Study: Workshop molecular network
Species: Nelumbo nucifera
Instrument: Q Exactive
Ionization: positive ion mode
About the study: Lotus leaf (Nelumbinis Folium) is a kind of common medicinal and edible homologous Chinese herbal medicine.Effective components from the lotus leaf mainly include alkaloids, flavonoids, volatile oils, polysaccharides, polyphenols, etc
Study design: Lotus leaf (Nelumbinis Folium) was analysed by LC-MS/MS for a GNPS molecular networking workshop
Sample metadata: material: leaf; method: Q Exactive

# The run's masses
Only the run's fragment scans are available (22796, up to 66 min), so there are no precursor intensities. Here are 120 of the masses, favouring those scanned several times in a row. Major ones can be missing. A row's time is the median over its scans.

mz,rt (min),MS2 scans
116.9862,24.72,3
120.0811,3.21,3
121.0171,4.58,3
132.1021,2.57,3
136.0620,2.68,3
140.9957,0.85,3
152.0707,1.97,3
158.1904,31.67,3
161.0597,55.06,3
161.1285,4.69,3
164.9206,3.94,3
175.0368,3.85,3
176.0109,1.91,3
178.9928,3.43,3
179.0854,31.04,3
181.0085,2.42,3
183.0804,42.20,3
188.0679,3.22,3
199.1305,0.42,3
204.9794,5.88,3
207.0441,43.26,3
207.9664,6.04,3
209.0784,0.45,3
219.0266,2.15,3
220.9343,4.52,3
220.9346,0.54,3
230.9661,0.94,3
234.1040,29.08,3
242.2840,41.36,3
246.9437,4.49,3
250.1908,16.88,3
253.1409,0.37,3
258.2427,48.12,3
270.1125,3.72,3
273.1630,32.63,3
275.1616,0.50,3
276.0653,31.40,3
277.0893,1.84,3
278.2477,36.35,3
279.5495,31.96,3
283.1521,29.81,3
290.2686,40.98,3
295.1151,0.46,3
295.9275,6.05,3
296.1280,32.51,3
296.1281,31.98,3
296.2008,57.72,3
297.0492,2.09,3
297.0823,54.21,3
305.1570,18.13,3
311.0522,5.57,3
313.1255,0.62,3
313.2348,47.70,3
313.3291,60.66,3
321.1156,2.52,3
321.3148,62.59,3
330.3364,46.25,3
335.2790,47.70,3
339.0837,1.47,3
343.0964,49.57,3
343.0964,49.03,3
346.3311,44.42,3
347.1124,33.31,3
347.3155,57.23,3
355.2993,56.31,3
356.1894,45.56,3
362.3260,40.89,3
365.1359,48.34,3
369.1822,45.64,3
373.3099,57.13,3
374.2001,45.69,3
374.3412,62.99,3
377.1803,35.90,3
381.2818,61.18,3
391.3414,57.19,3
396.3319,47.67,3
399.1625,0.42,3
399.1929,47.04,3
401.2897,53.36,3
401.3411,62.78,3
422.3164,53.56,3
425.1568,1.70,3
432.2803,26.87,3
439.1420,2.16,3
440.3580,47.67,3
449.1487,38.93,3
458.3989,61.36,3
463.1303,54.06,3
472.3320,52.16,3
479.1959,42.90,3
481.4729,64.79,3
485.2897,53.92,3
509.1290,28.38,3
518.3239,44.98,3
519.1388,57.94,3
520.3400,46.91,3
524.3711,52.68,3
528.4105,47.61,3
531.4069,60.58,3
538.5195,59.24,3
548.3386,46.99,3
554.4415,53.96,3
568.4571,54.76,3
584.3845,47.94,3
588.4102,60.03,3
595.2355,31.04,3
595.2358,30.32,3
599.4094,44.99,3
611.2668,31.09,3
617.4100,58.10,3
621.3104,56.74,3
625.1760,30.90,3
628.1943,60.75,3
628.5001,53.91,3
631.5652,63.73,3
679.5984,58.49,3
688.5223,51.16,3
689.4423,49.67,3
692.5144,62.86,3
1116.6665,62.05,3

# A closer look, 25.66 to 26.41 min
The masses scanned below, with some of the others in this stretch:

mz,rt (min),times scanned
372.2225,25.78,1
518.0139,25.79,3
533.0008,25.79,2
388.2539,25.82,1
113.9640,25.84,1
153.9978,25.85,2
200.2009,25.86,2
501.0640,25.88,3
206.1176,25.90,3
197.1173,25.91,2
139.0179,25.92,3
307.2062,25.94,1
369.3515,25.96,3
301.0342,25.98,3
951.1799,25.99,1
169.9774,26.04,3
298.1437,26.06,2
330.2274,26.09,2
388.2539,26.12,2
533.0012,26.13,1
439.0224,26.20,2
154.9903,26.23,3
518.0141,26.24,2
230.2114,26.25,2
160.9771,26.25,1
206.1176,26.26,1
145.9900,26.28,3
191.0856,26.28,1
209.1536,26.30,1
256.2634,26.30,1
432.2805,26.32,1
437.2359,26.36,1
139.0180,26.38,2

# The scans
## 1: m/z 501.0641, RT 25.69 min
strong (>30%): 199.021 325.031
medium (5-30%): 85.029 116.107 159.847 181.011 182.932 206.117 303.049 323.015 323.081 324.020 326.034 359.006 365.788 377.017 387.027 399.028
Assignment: [M+Na]+ of C21H18O13; probably Quercetin-3-O-glucuronide, O=C(O)C1OC(Oc2c(-c3ccc(O)c(O)c3)oc3cc(O)cc(O)c3c2=O)C(O)C(O)C1O or a near isomer. Class: Flavonoids. Another ion of the same compound would help confirm this.
Annotated peaks:
- 85.029 C4H5O2+
- 181.011 C6H6NaO5+
- 199.021 C6H8NaO6+
- 303.049 C13H12NaO7+
- 325.031 C15H10NaO7+

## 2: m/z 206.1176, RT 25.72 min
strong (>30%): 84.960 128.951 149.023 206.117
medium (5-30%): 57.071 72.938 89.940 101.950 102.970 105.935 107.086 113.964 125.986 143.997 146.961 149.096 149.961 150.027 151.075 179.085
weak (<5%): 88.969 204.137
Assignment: Tentative composition C12H16NO2+. Possibly formed in the source. Much of the strong signal is not assigned to this ion.

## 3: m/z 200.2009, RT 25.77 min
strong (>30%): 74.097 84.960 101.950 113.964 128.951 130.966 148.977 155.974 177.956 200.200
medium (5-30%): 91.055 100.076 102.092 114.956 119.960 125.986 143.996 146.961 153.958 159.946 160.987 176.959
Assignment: Likely formula C12H25NO ([M+H]+, ion C12H26NO+). Much of the strong signal is not assigned to this ion.

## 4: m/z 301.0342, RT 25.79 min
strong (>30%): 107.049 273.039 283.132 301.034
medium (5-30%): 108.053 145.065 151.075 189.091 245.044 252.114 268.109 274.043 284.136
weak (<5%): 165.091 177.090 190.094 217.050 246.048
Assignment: Likely formula C15H8O7 ([M+H]+, ion C15H9O7+).

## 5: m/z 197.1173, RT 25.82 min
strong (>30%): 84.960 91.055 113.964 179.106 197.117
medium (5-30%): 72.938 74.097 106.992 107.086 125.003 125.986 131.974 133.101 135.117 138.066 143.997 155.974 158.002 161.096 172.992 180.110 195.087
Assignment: The ion is C11H17O3+. Much of the strong signal is not assigned to this ion.

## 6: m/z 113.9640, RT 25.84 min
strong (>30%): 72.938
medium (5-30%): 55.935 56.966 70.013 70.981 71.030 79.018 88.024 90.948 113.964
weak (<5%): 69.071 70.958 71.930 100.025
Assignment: Reads as iron adduct ion (FeC2H4NO+).

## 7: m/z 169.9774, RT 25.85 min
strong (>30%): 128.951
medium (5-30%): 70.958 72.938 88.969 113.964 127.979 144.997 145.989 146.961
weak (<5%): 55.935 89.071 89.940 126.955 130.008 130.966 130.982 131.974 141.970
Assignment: Likely inorganic or metal-containing ion.

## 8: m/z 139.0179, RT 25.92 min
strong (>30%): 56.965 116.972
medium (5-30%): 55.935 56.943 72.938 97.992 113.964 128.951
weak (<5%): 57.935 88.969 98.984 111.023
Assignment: Likely inorganic or metal-containing ion.

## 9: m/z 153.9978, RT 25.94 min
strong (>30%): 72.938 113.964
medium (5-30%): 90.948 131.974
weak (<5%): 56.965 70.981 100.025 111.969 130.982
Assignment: Likely inorganic or metal-containing ion.

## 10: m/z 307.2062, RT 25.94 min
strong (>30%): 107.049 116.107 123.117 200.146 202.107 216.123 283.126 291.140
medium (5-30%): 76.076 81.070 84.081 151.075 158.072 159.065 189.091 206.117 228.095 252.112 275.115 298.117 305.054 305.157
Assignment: Small ions: 123.117 C9H15+, 116.107 C6H14NO+, 107.049 C7H7O+, 84.081 C5H10N+, 81.070 C6H9+, 76.076 C3H10NO+. No confident formula. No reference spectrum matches.

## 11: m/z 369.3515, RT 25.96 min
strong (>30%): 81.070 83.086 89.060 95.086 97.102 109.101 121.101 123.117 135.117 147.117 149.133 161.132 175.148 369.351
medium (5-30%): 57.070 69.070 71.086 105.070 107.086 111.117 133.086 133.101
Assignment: Tentatively 5-beta-cholestan-3-beta,6-beta-diol, CC(C)CCCC(C)C1CCC2C3CC(O)C4CC(O)CCC4(C)C3CCC12C or a related isomer (C27H48O2, [M+H-2H2O]+). Class: Steroids and steroid derivatives.
Annotated peaks:
- 57.070 C4H9+
- 69.070 C5H9+
- 71.086 C5H11+
- 81.070 C6H9+
- 83.086 C6H11+
- 95.086 C7H11+
- 97.102 C7H13+
- 105.070 C8H9+
- 107.086 C8H11+
- 109.101 C8H13+
- 111.117 C8H15+
- 121.101 C9H13+
- 123.117 C9H15+
- 133.101 C10H13+
- 135.117 C10H15+
- 147.117 C11H15+
- 149.133 C11H17+
- 161.132 C12H17+
- 175.148 C13H19+
- 369.351 C27H45+ (precursor)

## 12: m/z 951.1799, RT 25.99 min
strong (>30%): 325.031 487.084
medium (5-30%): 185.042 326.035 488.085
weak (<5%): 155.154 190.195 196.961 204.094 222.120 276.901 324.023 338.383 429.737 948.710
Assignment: The ion is C42H40NaO24+. Class: Flavonoids.
Annotated peaks:
- 185.042 C6H10NaO5+
- 325.031 C15H10NaO7+
- 487.084 C21H20NaO12+

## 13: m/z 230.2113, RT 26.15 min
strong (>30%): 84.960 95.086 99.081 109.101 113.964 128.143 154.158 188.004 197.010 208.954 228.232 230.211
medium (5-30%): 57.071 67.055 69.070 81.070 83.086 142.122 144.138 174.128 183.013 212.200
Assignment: The ion is C13H28NO2+.

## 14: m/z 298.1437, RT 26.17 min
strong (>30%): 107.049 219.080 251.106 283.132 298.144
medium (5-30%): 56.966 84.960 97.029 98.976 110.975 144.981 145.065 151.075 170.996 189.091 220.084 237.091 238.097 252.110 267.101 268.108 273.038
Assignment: The ion is C18H20NO3+.
Annotated peaks:
- 97.029 C5H5O2+
- 107.049 C7H7O+
- 145.065 C10H9O+
- 151.075 C9H11O2+
- 189.091 C12H13O2+
- 219.080 C16H11O+
- 237.091 C16H13O2+ loss of C2H7NO
- 251.106 C17H15O2+ loss of CH5NO
- 298.144 C18H20NO3+ (precursor)

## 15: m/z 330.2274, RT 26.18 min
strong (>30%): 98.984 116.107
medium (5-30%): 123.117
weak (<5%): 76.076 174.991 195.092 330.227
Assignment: Tentative composition C17H32NO5+. Much of the strong signal is not assigned to this ion.

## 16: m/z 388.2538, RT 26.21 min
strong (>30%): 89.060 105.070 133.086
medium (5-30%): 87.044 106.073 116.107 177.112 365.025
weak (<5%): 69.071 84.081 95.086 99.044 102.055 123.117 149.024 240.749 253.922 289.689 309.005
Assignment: [M+NH4]+ of C16H34O9; probably Octaethylene glycol, OCCOCCOCCOCCOCCOCCOCCOCCO or a near isomer. Class: Organooxygen compounds.
Annotated peaks:
- 87.044 C4H7O2+
- 89.060 C4H9O2+
- 95.086 C7H11+
- 99.044 C5H7O2+
- 105.070 C8H9+
- 123.117 C9H15+
- 133.086 C6H13O3+
- 149.024 C8H5O3+
- 177.112 C8H17O4+
Possible structures for C16H34O9 [M+NH4]+ (probability):
- Octaethylene glycol, OCCOCCOCCOCCOCCOCCOCCOCCO, p=0.50
- something else, p=0.50

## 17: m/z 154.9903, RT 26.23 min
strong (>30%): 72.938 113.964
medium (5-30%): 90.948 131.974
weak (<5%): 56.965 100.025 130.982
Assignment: Likely inorganic or metal-containing ion.

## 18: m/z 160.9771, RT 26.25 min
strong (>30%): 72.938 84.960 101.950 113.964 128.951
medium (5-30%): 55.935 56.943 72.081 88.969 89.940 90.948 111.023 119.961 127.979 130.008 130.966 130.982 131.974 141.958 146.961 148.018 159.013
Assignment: Likely inorganic or metal-containing ion.

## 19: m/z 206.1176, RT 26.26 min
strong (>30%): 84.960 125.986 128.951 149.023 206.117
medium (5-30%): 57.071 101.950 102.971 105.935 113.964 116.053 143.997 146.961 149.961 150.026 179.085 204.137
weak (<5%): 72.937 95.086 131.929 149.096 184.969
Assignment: Tentative composition C12H16NO2+. Possibly formed in the source. Much of the strong signal is not assigned to this ion.

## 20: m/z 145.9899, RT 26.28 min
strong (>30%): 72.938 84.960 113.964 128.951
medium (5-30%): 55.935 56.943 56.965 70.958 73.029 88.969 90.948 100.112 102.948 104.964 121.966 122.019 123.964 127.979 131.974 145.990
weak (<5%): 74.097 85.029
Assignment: Likely inorganic or metal-containing ion.

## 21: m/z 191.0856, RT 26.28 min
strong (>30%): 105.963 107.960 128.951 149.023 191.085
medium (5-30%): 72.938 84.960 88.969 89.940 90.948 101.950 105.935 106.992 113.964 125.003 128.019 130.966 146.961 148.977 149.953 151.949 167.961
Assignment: Tentative composition C15H11+. Possibly formed in the source. Much of the strong signal is not assigned to this ion.

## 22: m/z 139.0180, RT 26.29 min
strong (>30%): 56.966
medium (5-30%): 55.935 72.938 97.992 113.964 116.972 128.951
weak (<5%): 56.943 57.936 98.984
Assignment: Likely inorganic or metal-containing ion.

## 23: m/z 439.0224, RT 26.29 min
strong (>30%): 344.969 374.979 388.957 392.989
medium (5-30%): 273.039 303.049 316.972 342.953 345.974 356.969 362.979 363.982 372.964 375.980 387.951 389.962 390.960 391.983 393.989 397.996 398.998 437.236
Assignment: Likely inorganic or metal-containing ion.

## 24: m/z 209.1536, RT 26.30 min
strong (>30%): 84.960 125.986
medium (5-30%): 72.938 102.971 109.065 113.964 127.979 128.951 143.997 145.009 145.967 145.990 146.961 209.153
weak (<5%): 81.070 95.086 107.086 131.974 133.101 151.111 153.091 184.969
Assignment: Tentative composition C13H21O2+. Much of the strong signal is not assigned to this ion.

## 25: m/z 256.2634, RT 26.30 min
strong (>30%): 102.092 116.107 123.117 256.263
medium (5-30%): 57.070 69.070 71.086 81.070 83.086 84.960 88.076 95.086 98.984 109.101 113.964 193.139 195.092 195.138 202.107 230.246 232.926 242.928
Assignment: The ion is C16H34NO+.
Annotated peaks:
- 57.070 C4H9+
- 69.070 C5H9+
- 71.086 C5H11+
- 81.070 C6H9+
- 83.086 C6H11+
- 88.076 C4H10NO+
- 95.086 C7H11+
- 102.092 C5H12NO+
- 109.101 C8H13+
- 116.107 C6H14NO+
- 123.117 C9H15+
- 256.263 C16H34NO+ (precursor)

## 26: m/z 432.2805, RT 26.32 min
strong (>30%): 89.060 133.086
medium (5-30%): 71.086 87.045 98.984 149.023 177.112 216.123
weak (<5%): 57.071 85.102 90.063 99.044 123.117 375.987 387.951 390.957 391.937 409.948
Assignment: Likely Nonaethylene glycol, OCCOCCOCCOCCOCCOCCOCCOCCOCCO (C18H38O10, [M+NH4]+).
Annotated peaks:
- 57.071 C4H9+
- 71.086 C5H11+
- 87.045 C4H7O2+
- 89.060 C4H9O2+ from *CCOCCO
- 123.117 C9H15+
- 133.086 C6H13O3+ from *CCOCCOCCO
- 149.023 C8H5O3+
- 177.112 C8H17O4+ from *CCOCCOCCOCCO
- 216.123 C10H18NO4+
Possible structures for C18H38O10 [M+NH4]+ (probability):
- Nonaethylene glycol, OCCOCCOCCOCCOCCOCCOCCOCCOCCO, p=0.84
- something else, p=0.16

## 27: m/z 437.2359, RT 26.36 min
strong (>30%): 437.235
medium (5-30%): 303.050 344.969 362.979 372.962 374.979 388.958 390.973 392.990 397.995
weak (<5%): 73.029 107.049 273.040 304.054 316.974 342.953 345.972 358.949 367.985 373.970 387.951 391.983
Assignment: Appears at about the same time as scan 26, and together they fit one molecule, C18H38O10, as [M+NH4]+ there and [M+Na]+ here. So this ion is probably C18H38NaO10+.

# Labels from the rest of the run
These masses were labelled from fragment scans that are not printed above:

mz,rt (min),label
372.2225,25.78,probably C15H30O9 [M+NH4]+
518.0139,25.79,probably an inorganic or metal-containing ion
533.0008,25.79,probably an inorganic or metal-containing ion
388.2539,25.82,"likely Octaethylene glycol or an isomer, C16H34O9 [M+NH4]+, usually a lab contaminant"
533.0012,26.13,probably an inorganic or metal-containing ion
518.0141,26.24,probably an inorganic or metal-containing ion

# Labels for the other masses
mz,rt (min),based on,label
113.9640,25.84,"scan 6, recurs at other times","probably an iron adduct ion (perhaps background, or a peak's tail)"
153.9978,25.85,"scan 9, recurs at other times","probably an inorganic or metal-containing ion (perhaps background, or a peak's tail)"
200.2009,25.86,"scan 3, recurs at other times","probably C12H25NO [M+H]+ (the spectrum may be mixed) (perhaps background, or a peak's tail)"
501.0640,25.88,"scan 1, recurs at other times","likely Quercetin-3-O-glucuronide or an isomer, C21H18O13 [M+Na]+ (perhaps background, or a peak's tail)"
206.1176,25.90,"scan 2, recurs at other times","tentatively C12H16NO2+ (the spectrum may be mixed) (perhaps background, or a peak's tail)"
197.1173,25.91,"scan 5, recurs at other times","probably C11H17O3+ (the spectrum may be mixed) (perhaps background, or a peak's tail)"
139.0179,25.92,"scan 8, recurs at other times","probably an inorganic or metal-containing ion (perhaps background, or a peak's tail)"
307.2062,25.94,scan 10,unknown
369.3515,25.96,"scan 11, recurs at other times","tentatively 5-beta-cholestan-3-beta,6-beta-diol or an isomer, C27H48O2 [M+H-2H2O]+ (perhaps background, or a peak's tail)"
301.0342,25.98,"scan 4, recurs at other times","probably C15H8O7 [M+H]+ (perhaps background, or a peak's tail)"
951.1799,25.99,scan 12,C42H40NaO24+
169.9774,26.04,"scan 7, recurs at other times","probably an inorganic or metal-containing ion (perhaps background, or a peak's tail)"
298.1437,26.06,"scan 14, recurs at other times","C18H20NO3+ (perhaps background, or a peak's tail)"
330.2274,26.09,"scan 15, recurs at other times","tentatively C17H32NO5+ (the spectrum may be mixed) (perhaps background, or a peak's tail)"
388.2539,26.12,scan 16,"likely Octaethylene glycol or an isomer, C16H34O9 [M+NH4]+, usually a lab contaminant"
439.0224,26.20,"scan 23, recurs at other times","probably an inorganic or metal-containing ion (perhaps background, or a peak's tail)"
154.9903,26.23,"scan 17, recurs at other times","probably an inorganic or metal-containing ion (perhaps background, or a peak's tail)"
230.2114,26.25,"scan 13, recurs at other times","probably C13H28NO2+ (perhaps background, or a peak's tail)"
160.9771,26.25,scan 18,probably an inorganic or metal-containing ion
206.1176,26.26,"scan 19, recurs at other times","tentatively C12H16NO2+ (the spectrum may be mixed) (perhaps background, or a peak's tail)"
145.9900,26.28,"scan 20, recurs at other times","probably an inorganic or metal-containing ion (perhaps background, or a peak's tail)"
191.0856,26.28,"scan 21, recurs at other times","tentatively C15H11+ (the spectrum may be mixed) (perhaps background, or a peak's tail)"
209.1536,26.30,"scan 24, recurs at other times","tentatively C13H21O2+ (the spectrum may be mixed) (perhaps background, or a peak's tail)"
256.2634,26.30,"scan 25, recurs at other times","C16H34NO+ (perhaps background, or a peak's tail)"
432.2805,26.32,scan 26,"likely Nonaethylene glycol, C18H38O10 [M+NH4]+, usually a lab contaminant"
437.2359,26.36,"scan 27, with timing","probably [M+Na]+ of the molecule that gives 432.2805 (likely Nonaethylene glycol), usually a lab contaminant"
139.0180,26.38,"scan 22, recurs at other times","probably an inorganic or metal-containing ion (perhaps background, or a peak's tail)"

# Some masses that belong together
- At 26.32 min, 2 masses probably come from one molecule, likely Nonaethylene glycol (C18H38O10), usually a lab contaminant: 432.2805 [M+NH4]+ and 437.2359 [M+Na]+.